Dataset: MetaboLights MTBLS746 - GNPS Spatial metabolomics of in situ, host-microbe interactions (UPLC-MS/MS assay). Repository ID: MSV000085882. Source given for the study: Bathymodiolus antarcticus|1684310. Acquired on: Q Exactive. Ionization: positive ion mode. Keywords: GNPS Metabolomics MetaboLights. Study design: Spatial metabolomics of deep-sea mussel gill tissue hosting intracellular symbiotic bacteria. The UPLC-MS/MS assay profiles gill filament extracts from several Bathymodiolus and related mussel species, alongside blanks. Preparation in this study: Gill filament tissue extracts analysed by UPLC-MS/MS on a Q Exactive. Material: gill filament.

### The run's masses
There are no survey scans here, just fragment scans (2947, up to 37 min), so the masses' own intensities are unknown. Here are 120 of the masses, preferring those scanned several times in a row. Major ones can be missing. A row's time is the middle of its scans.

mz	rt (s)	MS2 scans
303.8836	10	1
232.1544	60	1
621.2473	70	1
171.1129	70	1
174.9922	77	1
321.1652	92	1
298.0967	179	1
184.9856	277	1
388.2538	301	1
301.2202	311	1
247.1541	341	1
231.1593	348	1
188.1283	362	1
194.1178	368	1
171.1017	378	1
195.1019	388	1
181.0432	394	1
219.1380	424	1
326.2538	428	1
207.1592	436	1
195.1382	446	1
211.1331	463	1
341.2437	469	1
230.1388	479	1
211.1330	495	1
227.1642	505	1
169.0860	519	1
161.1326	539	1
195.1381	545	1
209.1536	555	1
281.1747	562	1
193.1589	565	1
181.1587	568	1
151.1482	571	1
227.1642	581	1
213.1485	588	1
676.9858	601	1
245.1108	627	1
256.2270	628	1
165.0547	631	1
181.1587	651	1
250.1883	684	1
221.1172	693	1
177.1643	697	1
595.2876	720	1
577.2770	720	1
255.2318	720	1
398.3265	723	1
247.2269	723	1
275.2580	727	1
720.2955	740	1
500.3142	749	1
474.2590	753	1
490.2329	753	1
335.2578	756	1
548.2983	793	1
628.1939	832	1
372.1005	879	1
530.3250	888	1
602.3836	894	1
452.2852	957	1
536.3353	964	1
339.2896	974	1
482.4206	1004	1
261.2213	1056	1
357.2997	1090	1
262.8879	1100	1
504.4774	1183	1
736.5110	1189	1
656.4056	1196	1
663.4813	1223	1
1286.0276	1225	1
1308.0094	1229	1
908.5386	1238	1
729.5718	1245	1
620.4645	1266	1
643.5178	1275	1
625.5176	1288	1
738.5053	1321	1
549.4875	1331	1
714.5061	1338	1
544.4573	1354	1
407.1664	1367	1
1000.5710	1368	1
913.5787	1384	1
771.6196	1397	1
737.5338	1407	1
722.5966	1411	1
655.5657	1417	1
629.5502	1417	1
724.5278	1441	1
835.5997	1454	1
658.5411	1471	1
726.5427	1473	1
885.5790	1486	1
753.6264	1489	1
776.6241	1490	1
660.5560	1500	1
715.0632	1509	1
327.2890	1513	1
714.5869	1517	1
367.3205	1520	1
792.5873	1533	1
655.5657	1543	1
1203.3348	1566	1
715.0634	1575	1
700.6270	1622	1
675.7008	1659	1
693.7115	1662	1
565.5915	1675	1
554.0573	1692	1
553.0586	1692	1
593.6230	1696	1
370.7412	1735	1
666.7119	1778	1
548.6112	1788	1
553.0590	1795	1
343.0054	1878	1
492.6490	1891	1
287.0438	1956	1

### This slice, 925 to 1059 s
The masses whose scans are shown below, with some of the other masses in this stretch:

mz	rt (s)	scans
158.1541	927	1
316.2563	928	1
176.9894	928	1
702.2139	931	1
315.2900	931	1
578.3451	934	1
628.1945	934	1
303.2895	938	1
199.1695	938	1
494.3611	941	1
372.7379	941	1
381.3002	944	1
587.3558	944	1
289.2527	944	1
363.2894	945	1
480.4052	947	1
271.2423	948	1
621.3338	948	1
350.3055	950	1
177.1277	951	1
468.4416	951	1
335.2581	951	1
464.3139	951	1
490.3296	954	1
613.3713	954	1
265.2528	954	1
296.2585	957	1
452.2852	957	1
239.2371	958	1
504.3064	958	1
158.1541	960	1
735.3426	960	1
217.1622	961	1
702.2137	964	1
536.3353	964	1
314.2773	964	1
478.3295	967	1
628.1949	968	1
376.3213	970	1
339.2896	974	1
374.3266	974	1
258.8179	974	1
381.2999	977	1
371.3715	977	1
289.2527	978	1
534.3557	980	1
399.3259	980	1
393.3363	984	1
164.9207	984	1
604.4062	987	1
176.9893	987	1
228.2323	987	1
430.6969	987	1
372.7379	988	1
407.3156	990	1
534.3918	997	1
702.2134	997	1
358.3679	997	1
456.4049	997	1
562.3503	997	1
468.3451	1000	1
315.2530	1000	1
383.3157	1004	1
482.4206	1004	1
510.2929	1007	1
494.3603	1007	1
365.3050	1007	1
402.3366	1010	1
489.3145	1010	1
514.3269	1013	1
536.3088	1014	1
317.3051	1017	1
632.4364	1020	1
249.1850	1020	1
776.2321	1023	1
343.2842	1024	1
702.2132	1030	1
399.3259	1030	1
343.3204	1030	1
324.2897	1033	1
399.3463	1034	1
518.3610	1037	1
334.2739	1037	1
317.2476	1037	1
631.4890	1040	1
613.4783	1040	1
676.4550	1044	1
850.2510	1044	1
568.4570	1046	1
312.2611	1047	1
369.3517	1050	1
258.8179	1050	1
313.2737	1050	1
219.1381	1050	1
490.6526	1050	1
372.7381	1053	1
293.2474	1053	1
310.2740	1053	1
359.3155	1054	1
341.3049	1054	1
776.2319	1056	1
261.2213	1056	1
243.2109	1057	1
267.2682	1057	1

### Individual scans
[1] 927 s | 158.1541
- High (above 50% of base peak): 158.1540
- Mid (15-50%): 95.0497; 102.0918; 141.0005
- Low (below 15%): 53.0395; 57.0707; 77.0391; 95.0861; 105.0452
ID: Likely formula C9H19NO ([M+H]+, ion C9H20NO+).

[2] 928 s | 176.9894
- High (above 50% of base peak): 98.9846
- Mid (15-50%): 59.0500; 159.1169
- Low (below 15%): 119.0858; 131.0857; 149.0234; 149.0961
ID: No confident formula. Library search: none.

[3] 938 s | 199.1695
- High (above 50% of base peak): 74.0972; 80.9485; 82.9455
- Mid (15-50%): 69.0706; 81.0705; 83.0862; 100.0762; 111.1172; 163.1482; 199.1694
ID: Likely formula C12H22O2 ([M+H]+, ion C12H23O2+).

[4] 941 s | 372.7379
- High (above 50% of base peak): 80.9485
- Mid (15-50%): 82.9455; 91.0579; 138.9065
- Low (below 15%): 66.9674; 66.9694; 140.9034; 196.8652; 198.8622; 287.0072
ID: Likely inorganic or metal-containing ion.

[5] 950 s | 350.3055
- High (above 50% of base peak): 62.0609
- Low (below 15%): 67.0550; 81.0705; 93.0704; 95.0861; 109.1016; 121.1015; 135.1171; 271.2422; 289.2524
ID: [M+H]+ of NAE 20:3, C22H39NO2 (rule-based lipid annotation).
Assigned peaks:
  m/z 289.2524 C20H33O+ (loss of C2H7NO)
  m/z 271.2422 C20H31+
  m/z 135.1171 C10H15+
  m/z 121.1015 C9H13+
  m/z 109.1016 C8H13+
  m/z 95.0861 C7H11+
  m/z 93.0704 C7H9+
  m/z 81.0705 C6H9+
  m/z 67.0550 C5H7+
  m/z 62.0609 C2H8NO+

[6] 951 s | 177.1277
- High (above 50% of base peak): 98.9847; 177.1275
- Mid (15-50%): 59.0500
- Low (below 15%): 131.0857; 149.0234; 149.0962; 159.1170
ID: Composition C12H17O+; not identified further.

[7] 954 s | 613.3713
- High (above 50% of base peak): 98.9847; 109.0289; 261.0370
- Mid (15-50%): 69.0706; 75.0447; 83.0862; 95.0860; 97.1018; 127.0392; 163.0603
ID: Low-mass fragments fit 127.0392 C6H7O3+, 109.0289 C6H5O2+, 97.1018 C7H13+, 95.0860 C7H11+, 83.0862 C6H11+, 75.0447 C3H7O2+, 69.0706 C5H9+. Ranked ion formulas (unconfirmed): C29H58O11P+, score 0.36; C34H54NaO8+, score 0.13. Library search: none.

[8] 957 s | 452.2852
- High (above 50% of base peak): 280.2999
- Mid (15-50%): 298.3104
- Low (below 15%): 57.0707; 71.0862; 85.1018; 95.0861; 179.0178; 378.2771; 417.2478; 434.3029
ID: Tentative composition C21H42NO9+.
Assigned peaks:
  m/z 95.0861 C7H11+
  m/z 85.1018 C6H13+
  m/z 71.0862 C5H11+
  m/z 57.0707 C4H9+

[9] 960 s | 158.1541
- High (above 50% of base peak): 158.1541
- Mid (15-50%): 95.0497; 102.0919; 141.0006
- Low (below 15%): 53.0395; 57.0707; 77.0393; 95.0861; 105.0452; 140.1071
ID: Likely formula C9H19NO ([M+H]+, ion C9H20NO+).

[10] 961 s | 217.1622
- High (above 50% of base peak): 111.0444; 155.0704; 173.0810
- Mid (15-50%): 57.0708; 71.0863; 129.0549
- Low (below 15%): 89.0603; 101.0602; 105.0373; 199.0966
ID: Low-mass fragments fit 71.0863 C5H11+. No confident formula. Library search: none.

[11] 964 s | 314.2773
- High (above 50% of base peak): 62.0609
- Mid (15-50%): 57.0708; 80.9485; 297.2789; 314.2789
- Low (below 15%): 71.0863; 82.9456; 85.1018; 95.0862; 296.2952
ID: Low-mass fragments fit 95.0862 C7H11+, 85.1018 C6H13+, 71.0863 C5H11+, 62.0609 C2H8NO+. No confident formula. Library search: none.

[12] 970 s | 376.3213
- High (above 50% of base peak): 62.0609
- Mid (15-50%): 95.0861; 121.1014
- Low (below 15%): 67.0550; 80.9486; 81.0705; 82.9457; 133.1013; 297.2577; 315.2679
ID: [M+H]+ of NAE 22:4, C24H41NO2 (rule-based lipid annotation).
Assigned peaks:
  m/z 297.2577 C22H33+
  m/z 133.1013 C10H13+
  m/z 121.1014 C9H13+
  m/z 95.0861 C7H11+
  m/z 81.0705 C6H9+
  m/z 67.0550 C5H7+
  m/z 62.0609 C2H8NO+

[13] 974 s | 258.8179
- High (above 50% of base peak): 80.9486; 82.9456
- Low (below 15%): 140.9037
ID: Likely inorganic or metal-containing ion.

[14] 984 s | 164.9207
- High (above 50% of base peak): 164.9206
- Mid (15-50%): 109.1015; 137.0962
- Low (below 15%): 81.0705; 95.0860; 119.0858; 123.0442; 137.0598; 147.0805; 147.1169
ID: No confident formula. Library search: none.

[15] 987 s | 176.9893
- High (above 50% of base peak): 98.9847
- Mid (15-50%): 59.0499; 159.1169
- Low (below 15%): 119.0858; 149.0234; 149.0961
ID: No confident formula. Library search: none.

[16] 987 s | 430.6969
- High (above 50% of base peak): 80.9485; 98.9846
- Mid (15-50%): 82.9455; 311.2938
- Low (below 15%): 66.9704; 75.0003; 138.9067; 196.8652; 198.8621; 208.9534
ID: Likely inorganic or metal-containing ion.

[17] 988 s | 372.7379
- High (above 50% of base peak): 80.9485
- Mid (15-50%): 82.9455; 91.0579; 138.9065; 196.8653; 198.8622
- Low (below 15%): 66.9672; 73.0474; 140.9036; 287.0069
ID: Likely inorganic or metal-containing ion.

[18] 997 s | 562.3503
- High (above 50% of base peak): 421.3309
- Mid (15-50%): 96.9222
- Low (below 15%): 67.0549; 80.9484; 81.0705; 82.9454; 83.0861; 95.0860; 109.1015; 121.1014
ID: Composition C28H53NO8P+; not identified further. Likely class: Glycerophospholipids.
Assigned peaks:
  m/z 421.3309 C26H45O4+ (loss of C2H8NO4P)
  m/z 121.1014 C9H13+
  m/z 109.1015 C8H13+
  m/z 95.0860 C7H11+
  m/z 83.0861 C6H11+
  m/z 81.0705 C6H9+
  m/z 67.0549 C5H7+

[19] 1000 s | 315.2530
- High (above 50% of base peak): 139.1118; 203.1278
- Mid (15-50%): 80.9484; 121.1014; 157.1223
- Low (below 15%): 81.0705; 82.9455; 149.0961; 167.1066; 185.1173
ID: Likely formula C18H34O4 ([M+H]+, ion C18H35O4+). Likely class: Fatty Acyls.
Assigned peaks:
  m/z 203.1278 C10H19O4+ (loss of C8H16)
  m/z 185.1173 C10H17O3+ (loss of C8H18O)
  m/z 167.1066 C10H15O2+
  m/z 157.1223 C9H17O2+ (loss of C9H18O2)
  m/z 149.0961 C10H13O+
  m/z 139.1118 C9H15O+ (loss of C9H20O3)
  m/z 121.1014 C9H13+
  m/z 81.0705 C6H9+
Ranked candidates for C18H34O4 [M+H]+:
  0.28 Dibutyl sebacate, CCCCOC(=O)CCCCCCCCC(=O)OCCCC
  0.06 bis(2-methylpropyl) decanedioate, CC(C)COC(=O)CCCCCCCCC(=O)OCC(C)C
  0.03 1-O-butyl 10-O-(2-methylpropyl) decanedioate, CCCCOC(=O)CCCCCCCCC(=O)OCC(C)C
  0.63 something else

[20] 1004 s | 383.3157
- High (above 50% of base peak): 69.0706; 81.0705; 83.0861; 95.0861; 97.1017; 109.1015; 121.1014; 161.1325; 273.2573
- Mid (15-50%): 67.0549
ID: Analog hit: MG 18:1 | [M+H]+ | delta +26.0157 | +C2H2. Likely C23H42O4, observed as [M+H]+. Most simply C2H2 more (two carbons and a double bond), position undetermined. The link is tentative.
Assigned peaks:
  m/z 161.1325 C12H17+
  m/z 121.1014 C9H13+
  m/z 109.1015 C8H13+
  m/z 97.1017 C7H13+
  m/z 95.0861 C7H11+
  m/z 83.0861 C6H11+
  m/z 81.0705 C6H9+
  m/z 69.0706 C5H9+
  m/z 67.0549 C5H7+

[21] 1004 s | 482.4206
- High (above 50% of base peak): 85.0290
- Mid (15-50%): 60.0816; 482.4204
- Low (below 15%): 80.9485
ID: acylcarnitine; CAR 22:1; C29H55NO4; [M+H]+.
Assigned peaks:
  m/z 482.4204 C29H56NO4+ precursor
  m/z 85.0290 C4H5O2+
  m/z 60.0816 C3H10N+

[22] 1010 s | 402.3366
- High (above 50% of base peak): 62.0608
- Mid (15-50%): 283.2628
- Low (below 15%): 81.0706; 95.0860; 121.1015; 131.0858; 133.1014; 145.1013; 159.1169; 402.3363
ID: N-acylethanolamine; NAE 24:5; C26H43NO2; [M+H]+.
Assigned peaks:
  m/z 402.3363 C26H44NO2+ precursor
  m/z 159.1169 C12H15+
  m/z 145.1013 C11H13+
  m/z 133.1014 C10H13+
  m/z 131.0858 C10H11+
  m/z 121.1015 C9H13+
  m/z 95.0860 C7H11+
  m/z 81.0706 C6H9+
  m/z 62.0608 C2H8NO+

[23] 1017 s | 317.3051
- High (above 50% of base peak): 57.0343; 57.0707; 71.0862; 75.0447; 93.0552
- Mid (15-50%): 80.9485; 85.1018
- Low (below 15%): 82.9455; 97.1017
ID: Tentative: MG O-16:0 (C19H40O3, [M+H]+). The spectrum gives chain length, not branching or attachment site. Class: ether monoacylglycerol.
Assigned peaks:
  m/z 97.1017 C7H13+
  m/z 93.0552 C3H9O3+
  m/z 85.1018 C6H13+
  m/z 75.0447 C3H7O2+
  m/z 71.0862 C5H11+
  m/z 57.0707 C4H9+
  m/z 57.0343 C3H5O+

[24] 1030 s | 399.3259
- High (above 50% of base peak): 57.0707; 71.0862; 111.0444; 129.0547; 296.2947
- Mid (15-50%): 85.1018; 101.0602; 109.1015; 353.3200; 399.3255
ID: Composition C27H43O2+; not identified further. This scan alone may not settle the call.
Assigned peaks:
  m/z 399.3255 C27H43O2+ precursor
  m/z 353.3200 C26H41+ (loss of CH2O2)
  m/z 111.0444 C6H7O2+
  m/z 109.1015 C8H13+
  m/z 101.0602 C5H9O2+
  m/z 85.1018 C6H13+
  m/z 71.0862 C5H11+
  m/z 57.0707 C4H9+

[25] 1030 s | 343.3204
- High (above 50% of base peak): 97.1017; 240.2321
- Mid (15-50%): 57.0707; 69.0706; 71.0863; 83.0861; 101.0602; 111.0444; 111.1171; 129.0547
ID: Composition C21H43O3+; not identified further.
Assigned peaks:
  m/z 111.1171 C8H15+
  m/z 101.0602 C5H9O2+
  m/z 97.1017 C7H13+
  m/z 83.0861 C6H11+
  m/z 71.0863 C5H11+
  m/z 69.0706 C5H9+
  m/z 57.0707 C4H9+

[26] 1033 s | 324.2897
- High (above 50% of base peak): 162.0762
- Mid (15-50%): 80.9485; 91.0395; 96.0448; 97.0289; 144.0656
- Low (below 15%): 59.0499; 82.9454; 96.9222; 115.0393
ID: Tentative composition C20H38NO2+. This scan alone may not settle the call. Much of the strong signal is not assigned to this ion.

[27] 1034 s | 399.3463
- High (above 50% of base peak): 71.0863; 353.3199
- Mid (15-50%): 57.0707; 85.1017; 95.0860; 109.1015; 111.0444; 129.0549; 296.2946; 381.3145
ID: Likely formula C24H46O4 ([M+H]+, ion C24H47O4+). This scan alone may not settle the call.
Assigned peaks:
  m/z 129.0549 C6H9O3+
  m/z 111.0444 C6H7O2+
  m/z 109.1015 C8H13+
  m/z 95.0860 C7H11+
  m/z 85.1017 C6H13+
  m/z 71.0863 C5H11+
  m/z 57.0707 C4H9+
Ranked candidates for C24H46O4 [M+H]+:
  0.18 2,2-bis(hydroxymethyl)butyl (Z)-octadec-9-enoate, CCCCCCCCC=CCCCCCCCC(=O)OCC(CC)(CO)CO
  0.82 something else

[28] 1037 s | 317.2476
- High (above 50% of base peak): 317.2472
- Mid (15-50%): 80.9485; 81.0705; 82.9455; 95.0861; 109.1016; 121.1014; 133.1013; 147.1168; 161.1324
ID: Composition C21H33O2+; not identified further.
Assigned peaks:
  m/z 317.2472 C21H33O2+ precursor
  m/z 161.1324 C12H17+ (loss of C9H16O2)
  m/z 147.1168 C11H15+ (loss of C10H18O2)
  m/z 133.1013 C10H13+ (loss of C11H20O2)
  m/z 121.1014 C9H13+ (loss of C12H20O2)
  m/z 109.1016 C8H13+
  m/z 95.0861 C7H11+
  m/z 81.0705 C6H9+

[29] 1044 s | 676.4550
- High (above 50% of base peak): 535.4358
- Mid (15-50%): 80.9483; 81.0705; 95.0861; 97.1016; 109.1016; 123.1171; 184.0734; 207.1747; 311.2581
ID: Composition C35H67NO9P+; not identified further. Likely class: Glycerophospholipids.
Assigned peaks:
  m/z 535.4358 C33H59O5+ (loss of C2H8NO4P)
  m/z 311.2581 C19H35O3+
  m/z 207.1747 C14H23O+
  m/z 184.0734 C5H15NO4P+
  m/z 123.1171 C9H15+
  m/z 109.1016 C8H13+
  m/z 97.1016 C7H13+
  m/z 95.0861 C7H11+
  m/z 81.0705 C6H9+

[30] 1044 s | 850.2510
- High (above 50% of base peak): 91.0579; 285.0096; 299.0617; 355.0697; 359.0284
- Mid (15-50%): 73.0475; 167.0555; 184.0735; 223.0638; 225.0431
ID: Likely siloxane background ion.

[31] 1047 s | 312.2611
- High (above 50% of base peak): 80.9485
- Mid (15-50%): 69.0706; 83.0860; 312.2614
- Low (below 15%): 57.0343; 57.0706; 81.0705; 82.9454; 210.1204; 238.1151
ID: Composition C19H35O3+; not identified further. The selected precursor is its M+1 isotope peak.

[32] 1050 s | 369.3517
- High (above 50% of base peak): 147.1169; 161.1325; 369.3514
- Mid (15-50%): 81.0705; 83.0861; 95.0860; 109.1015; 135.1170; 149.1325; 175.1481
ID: Composition C27H45+; not identified further. Likely class: Steroids and steroid derivatives.
Assigned peaks:
  m/z 369.3514 C27H45+ precursor
  m/z 175.1481 C13H19+ (loss of C14H26)
  m/z 161.1325 C12H17+
  m/z 149.1325 C11H17+
  m/z 147.1169 C11H15+
  m/z 135.1170 C10H15+
  m/z 109.1015 C8H13+
  m/z 95.0860 C7H11+
  m/z 83.0861 C6H11+
  m/z 81.0705 C6H9+

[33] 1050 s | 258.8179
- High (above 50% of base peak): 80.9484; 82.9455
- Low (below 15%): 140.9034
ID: Likely inorganic or metal-containing ion.

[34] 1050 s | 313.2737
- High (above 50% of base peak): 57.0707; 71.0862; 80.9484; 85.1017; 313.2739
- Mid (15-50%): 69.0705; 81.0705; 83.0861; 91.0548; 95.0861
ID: Composition C19H37O3+; not identified further.
Assigned peaks:
  m/z 313.2739 C19H37O3+ precursor
  m/z 95.0861 C7H11+
  m/z 91.0548 C7H7+
  m/z 85.1017 C6H13+
  m/z 83.0861 C6H11+
  m/z 81.0705 C6H9+
  m/z 71.0862 C5H11+
  m/z 69.0705 C5H9+
  m/z 57.0707 C4H9+

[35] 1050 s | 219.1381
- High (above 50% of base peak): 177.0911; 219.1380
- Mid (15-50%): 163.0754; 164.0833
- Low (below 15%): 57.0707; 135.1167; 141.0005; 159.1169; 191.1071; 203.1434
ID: Composition C14H19O2+; not identified further.
Assigned peaks:
  m/z 219.1380 C14H19O2+ precursor
  m/z 191.1071 C12H15O2+ (loss of C2H4)
  m/z 177.0911 C11H13O2+ (loss of C3H6)
  m/z 164.0833 C10H12O2+•
  m/z 163.0754 C10H11O2+ (loss of C4H8)
  m/z 159.1169 C12H15+ (loss of C2H4O2)
  m/z 135.1167 C10H15+ (loss of C4H4O2)
  m/z 57.0707 C4H9+ (loss of C10H10O2)

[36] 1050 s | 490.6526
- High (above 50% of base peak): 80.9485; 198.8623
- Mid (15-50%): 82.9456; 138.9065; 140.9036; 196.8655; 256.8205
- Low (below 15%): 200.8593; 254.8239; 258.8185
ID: Likely inorganic or metal-containing ion.

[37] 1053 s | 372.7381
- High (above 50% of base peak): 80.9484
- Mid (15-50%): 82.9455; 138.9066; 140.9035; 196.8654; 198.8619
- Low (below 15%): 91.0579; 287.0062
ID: Likely inorganic or metal-containing ion.

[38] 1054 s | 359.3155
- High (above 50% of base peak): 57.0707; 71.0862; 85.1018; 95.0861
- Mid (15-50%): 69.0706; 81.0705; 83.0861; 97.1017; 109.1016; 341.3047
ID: [M+H]+ of MG 18:0, C21H42O4; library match, given at the level the spectrum supports. Branching and the place of the chain on the backbone are not determined. Compound class: monoacylglycerol.
Assigned peaks:
  m/z 109.1016 C8H13+
  m/z 97.1017 C7H13+
  m/z 95.0861 C7H11+
  m/z 85.1018 C6H13+
  m/z 83.0861 C6H11+
  m/z 81.0705 C6H9+
  m/z 71.0862 C5H11+
  m/z 69.0706 C5H9+
  m/z 57.0707 C4H9+

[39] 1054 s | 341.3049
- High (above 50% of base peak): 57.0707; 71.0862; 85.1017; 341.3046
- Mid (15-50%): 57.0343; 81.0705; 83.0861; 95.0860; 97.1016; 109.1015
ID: Composition C21H41O3+; not identified further. Likely class: Glycerolipids.
Assigned peaks:
  m/z 341.3046 C21H41O3+ precursor
  m/z 109.1015 C8H13+
  m/z 97.1016 C7H13+
  m/z 95.0860 C7H11+
  m/z 85.1017 C6H13+
  m/z 83.0861 C6H11+
  m/z 81.0705 C6H9+
  m/z 71.0862 C5H11+
  m/z 57.0707 C4H9+
  m/z 57.0343 C3H5O+

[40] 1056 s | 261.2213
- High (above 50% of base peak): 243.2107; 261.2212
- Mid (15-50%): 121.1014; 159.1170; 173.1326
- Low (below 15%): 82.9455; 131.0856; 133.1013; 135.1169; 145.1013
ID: Composition C18H29O+; not identified further. Likely class: Fatty Acyls.
Assigned peaks:
  m/z 261.2212 C18H29O+ precursor
  m/z 243.2107 C18H27+ (loss of H2O)
  m/z 173.1326 C13H17+ (loss of C5H12O)
  m/z 159.1170 C12H15+ (loss of C6H14O)
  m/z 145.1013 C11H13+ (loss of C7H16O)
  m/z 135.1169 C10H15+ (loss of C8H14O)
  m/z 133.1013 C10H13+ (loss of C8H16O)
  m/z 131.0856 C10H11+ (loss of C8H18O)
  m/z 121.1014 C9H13+ (loss of C9H16O)

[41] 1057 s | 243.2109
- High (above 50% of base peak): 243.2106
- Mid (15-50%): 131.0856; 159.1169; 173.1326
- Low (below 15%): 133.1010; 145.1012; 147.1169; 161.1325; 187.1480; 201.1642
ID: Composition C18H27+; not identified further.
Assigned peaks:
  m/z 243.2106 C18H27+ precursor
  m/z 201.1642 C15H21+ (loss of C3H6)
  m/z 187.1480 C14H19+ (loss of C4H8)
  m/z 173.1326 C13H17+ (loss of C5H10)
  m/z 161.1325 C12H17+ (loss of C6H10)
  m/z 159.1169 C12H15+ (loss of C6H12)
  m/z 147.1169 C11H15+ (loss of C7H12)
  m/z 145.1012 C11H13+ (loss of C7H14)
  m/z 133.1010 C10H13+ (loss of C8H14)
  m/z 131.0856 C10H11+ (loss of C8H16)

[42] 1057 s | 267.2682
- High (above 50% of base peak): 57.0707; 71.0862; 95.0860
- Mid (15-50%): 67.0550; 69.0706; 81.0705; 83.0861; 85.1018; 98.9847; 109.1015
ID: Composition C18H35O+; not identified further. Likely class: Fatty Acyls.
Assigned peaks:
  m/z 109.1015 C8H13+ (loss of C10H22O)
  m/z 95.0860 C7H11+ (loss of C11H24O)
  m/z 85.1018 C6H13+ (loss of C12H22O)
  m/z 83.0861 C6H11+ (loss of C12H24O)
  m/z 81.0705 C6H9+ (loss of C12H26O)
  m/z 71.0862 C5H11+ (loss of C13H24O)
  m/z 69.0706 C5H9+ (loss of C13H26O)
  m/z 67.0550 C5H7+
  m/z 57.0707 C4H9+

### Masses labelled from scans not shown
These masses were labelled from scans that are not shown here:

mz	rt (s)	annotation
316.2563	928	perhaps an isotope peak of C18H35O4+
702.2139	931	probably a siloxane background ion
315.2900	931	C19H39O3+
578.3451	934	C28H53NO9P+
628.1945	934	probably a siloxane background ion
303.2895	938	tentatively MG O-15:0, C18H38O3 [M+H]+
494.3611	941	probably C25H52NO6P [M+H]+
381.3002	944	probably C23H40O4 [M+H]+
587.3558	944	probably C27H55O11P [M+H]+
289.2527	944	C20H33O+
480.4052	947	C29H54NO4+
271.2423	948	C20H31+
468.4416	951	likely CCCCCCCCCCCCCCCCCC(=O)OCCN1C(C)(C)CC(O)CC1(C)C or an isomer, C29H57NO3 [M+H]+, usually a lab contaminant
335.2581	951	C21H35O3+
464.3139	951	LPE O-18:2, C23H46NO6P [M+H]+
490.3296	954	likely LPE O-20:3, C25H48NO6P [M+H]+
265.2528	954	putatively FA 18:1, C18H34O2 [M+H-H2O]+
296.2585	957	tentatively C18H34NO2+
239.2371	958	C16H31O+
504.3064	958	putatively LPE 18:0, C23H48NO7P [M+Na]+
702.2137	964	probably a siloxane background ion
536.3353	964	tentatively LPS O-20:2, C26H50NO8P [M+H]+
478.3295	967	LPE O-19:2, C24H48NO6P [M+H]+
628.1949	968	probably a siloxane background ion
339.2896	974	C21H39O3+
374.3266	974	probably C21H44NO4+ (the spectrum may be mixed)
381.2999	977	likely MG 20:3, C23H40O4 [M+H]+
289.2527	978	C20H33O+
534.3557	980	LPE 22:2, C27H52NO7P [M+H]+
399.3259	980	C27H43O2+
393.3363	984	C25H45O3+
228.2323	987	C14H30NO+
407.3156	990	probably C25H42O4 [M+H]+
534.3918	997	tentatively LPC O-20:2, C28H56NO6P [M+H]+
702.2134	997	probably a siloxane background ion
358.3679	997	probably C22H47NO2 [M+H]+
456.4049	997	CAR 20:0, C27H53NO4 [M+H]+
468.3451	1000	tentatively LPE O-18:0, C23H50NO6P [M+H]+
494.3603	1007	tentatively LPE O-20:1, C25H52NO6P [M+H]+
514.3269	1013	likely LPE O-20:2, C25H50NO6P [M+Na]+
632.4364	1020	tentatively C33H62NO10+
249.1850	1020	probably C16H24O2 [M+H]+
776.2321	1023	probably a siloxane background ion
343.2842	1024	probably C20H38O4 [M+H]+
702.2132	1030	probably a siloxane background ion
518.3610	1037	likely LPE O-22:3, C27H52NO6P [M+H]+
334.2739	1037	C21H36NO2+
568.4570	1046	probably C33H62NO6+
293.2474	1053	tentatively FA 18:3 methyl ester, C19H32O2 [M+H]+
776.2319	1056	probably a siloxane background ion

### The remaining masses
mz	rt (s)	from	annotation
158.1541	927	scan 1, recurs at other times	probably C9H19NO [M+H]+ (perhaps background, or a peak's tail)
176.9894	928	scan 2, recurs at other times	no label (perhaps background, or a peak's tail)
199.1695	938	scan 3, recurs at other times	probably C12H22O2 [M+H]+ (perhaps background, or a peak's tail)
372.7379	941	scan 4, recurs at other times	probably an inorganic or metal-containing ion (perhaps background, or a peak's tail)
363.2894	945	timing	probably [M+H-H2O]+ of the molecule that gives 381.3002 (C23H40O4)
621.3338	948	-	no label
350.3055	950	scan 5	NAE 20:3, C22H39NO2 [M+H]+
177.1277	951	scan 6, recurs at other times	probably C12H17O+ (perhaps background, or a peak's tail)
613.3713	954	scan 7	no label
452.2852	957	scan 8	tentatively C21H42NO9+
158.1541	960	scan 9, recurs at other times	probably C9H19NO [M+H]+ (perhaps background, or a peak's tail)
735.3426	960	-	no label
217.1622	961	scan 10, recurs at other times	no label (perhaps background, or a peak's tail)
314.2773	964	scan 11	no label
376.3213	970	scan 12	NAE 22:4, C24H41NO2 [M+H]+
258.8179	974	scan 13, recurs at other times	probably an inorganic or metal-containing ion (perhaps background, or a peak's tail)
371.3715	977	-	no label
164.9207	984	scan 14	no label
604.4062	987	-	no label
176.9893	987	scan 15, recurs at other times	no label (perhaps background, or a peak's tail)
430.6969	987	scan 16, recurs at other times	probably an inorganic or metal-containing ion (perhaps background, or a peak's tail)
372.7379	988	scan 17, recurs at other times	probably an inorganic or metal-containing ion (perhaps background, or a peak's tail)
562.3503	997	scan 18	C28H53NO8P+
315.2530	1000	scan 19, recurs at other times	probably C18H34O4 [M+H]+ (perhaps background, or a peak's tail)
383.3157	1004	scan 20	probably C23H42O4 [M+H]+
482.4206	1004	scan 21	CAR 22:1, C29H55NO4 [M+H]+
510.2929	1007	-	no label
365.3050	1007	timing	probably [M+H-H2O]+ of the molecule that gives 383.3157 (C23H42O4)
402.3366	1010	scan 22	NAE 24:5, C26H43NO2 [M+H]+
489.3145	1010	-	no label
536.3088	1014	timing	probably [M+2Na-H]+ of the molecule that gives 514.3269 (likely LPE O-20:2)
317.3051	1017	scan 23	tentatively MG O-16:0 or an isomer, C19H40O3 [M+H]+
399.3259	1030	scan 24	probably C27H43O2+
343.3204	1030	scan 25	C21H43O3+
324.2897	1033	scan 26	tentatively C20H38NO2+ (the spectrum may be mixed)
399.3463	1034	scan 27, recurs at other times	probably C24H46O4 [M+H]+ (perhaps background, or a peak's tail)
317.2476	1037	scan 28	C21H33O2+
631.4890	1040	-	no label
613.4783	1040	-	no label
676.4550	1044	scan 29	C35H67NO9P+
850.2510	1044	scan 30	probably a siloxane background ion
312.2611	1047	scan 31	perhaps an isotope peak of C19H35O3+
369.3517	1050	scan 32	C27H45+
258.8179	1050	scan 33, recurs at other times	probably an inorganic or metal-containing ion (perhaps background, or a peak's tail)
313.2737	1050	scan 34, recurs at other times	C19H37O3+ (perhaps background, or a peak's tail)
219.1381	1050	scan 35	C14H19O2+
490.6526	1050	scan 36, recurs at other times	probably an inorganic or metal-containing ion (perhaps background, or a peak's tail)
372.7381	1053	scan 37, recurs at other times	probably an inorganic or metal-containing ion (perhaps background, or a peak's tail)
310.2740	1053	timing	probably [M+NH4]+ of the molecule that gives 293.2474 (tentatively FA 18:3 methyl ester)
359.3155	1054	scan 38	putatively MG 18:0, C21H42O4 [M+H]+
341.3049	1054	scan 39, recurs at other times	C21H41O3+ (perhaps background, or a peak's tail)
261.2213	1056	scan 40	C18H29O+
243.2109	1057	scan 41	C18H27+
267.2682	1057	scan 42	C18H35O+

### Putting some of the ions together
- At 944 s, 2 masses probably come from one molecule, C23H40O4: 381.3002 [M+H]+ and 363.2894 [M+H-H2O]+.
- At 1004 s, 2 masses probably come from one molecule, C23H42O4: 383.3157 [M+H]+ and 365.3050 [M+H-H2O]+.
- At 1013 s, 2 masses probably come from one molecule, likely LPE O-20:2 (C25H50NO6P): 514.3269 [M+Na]+ and 536.3088 [M+2Na-H]+.
- At 1053 s, 2 masses probably come from one molecule, tentatively FA 18:3 methyl ester (C19H32O2): 293.2474 [M+H]+ and 310.2740 [M+NH4]+.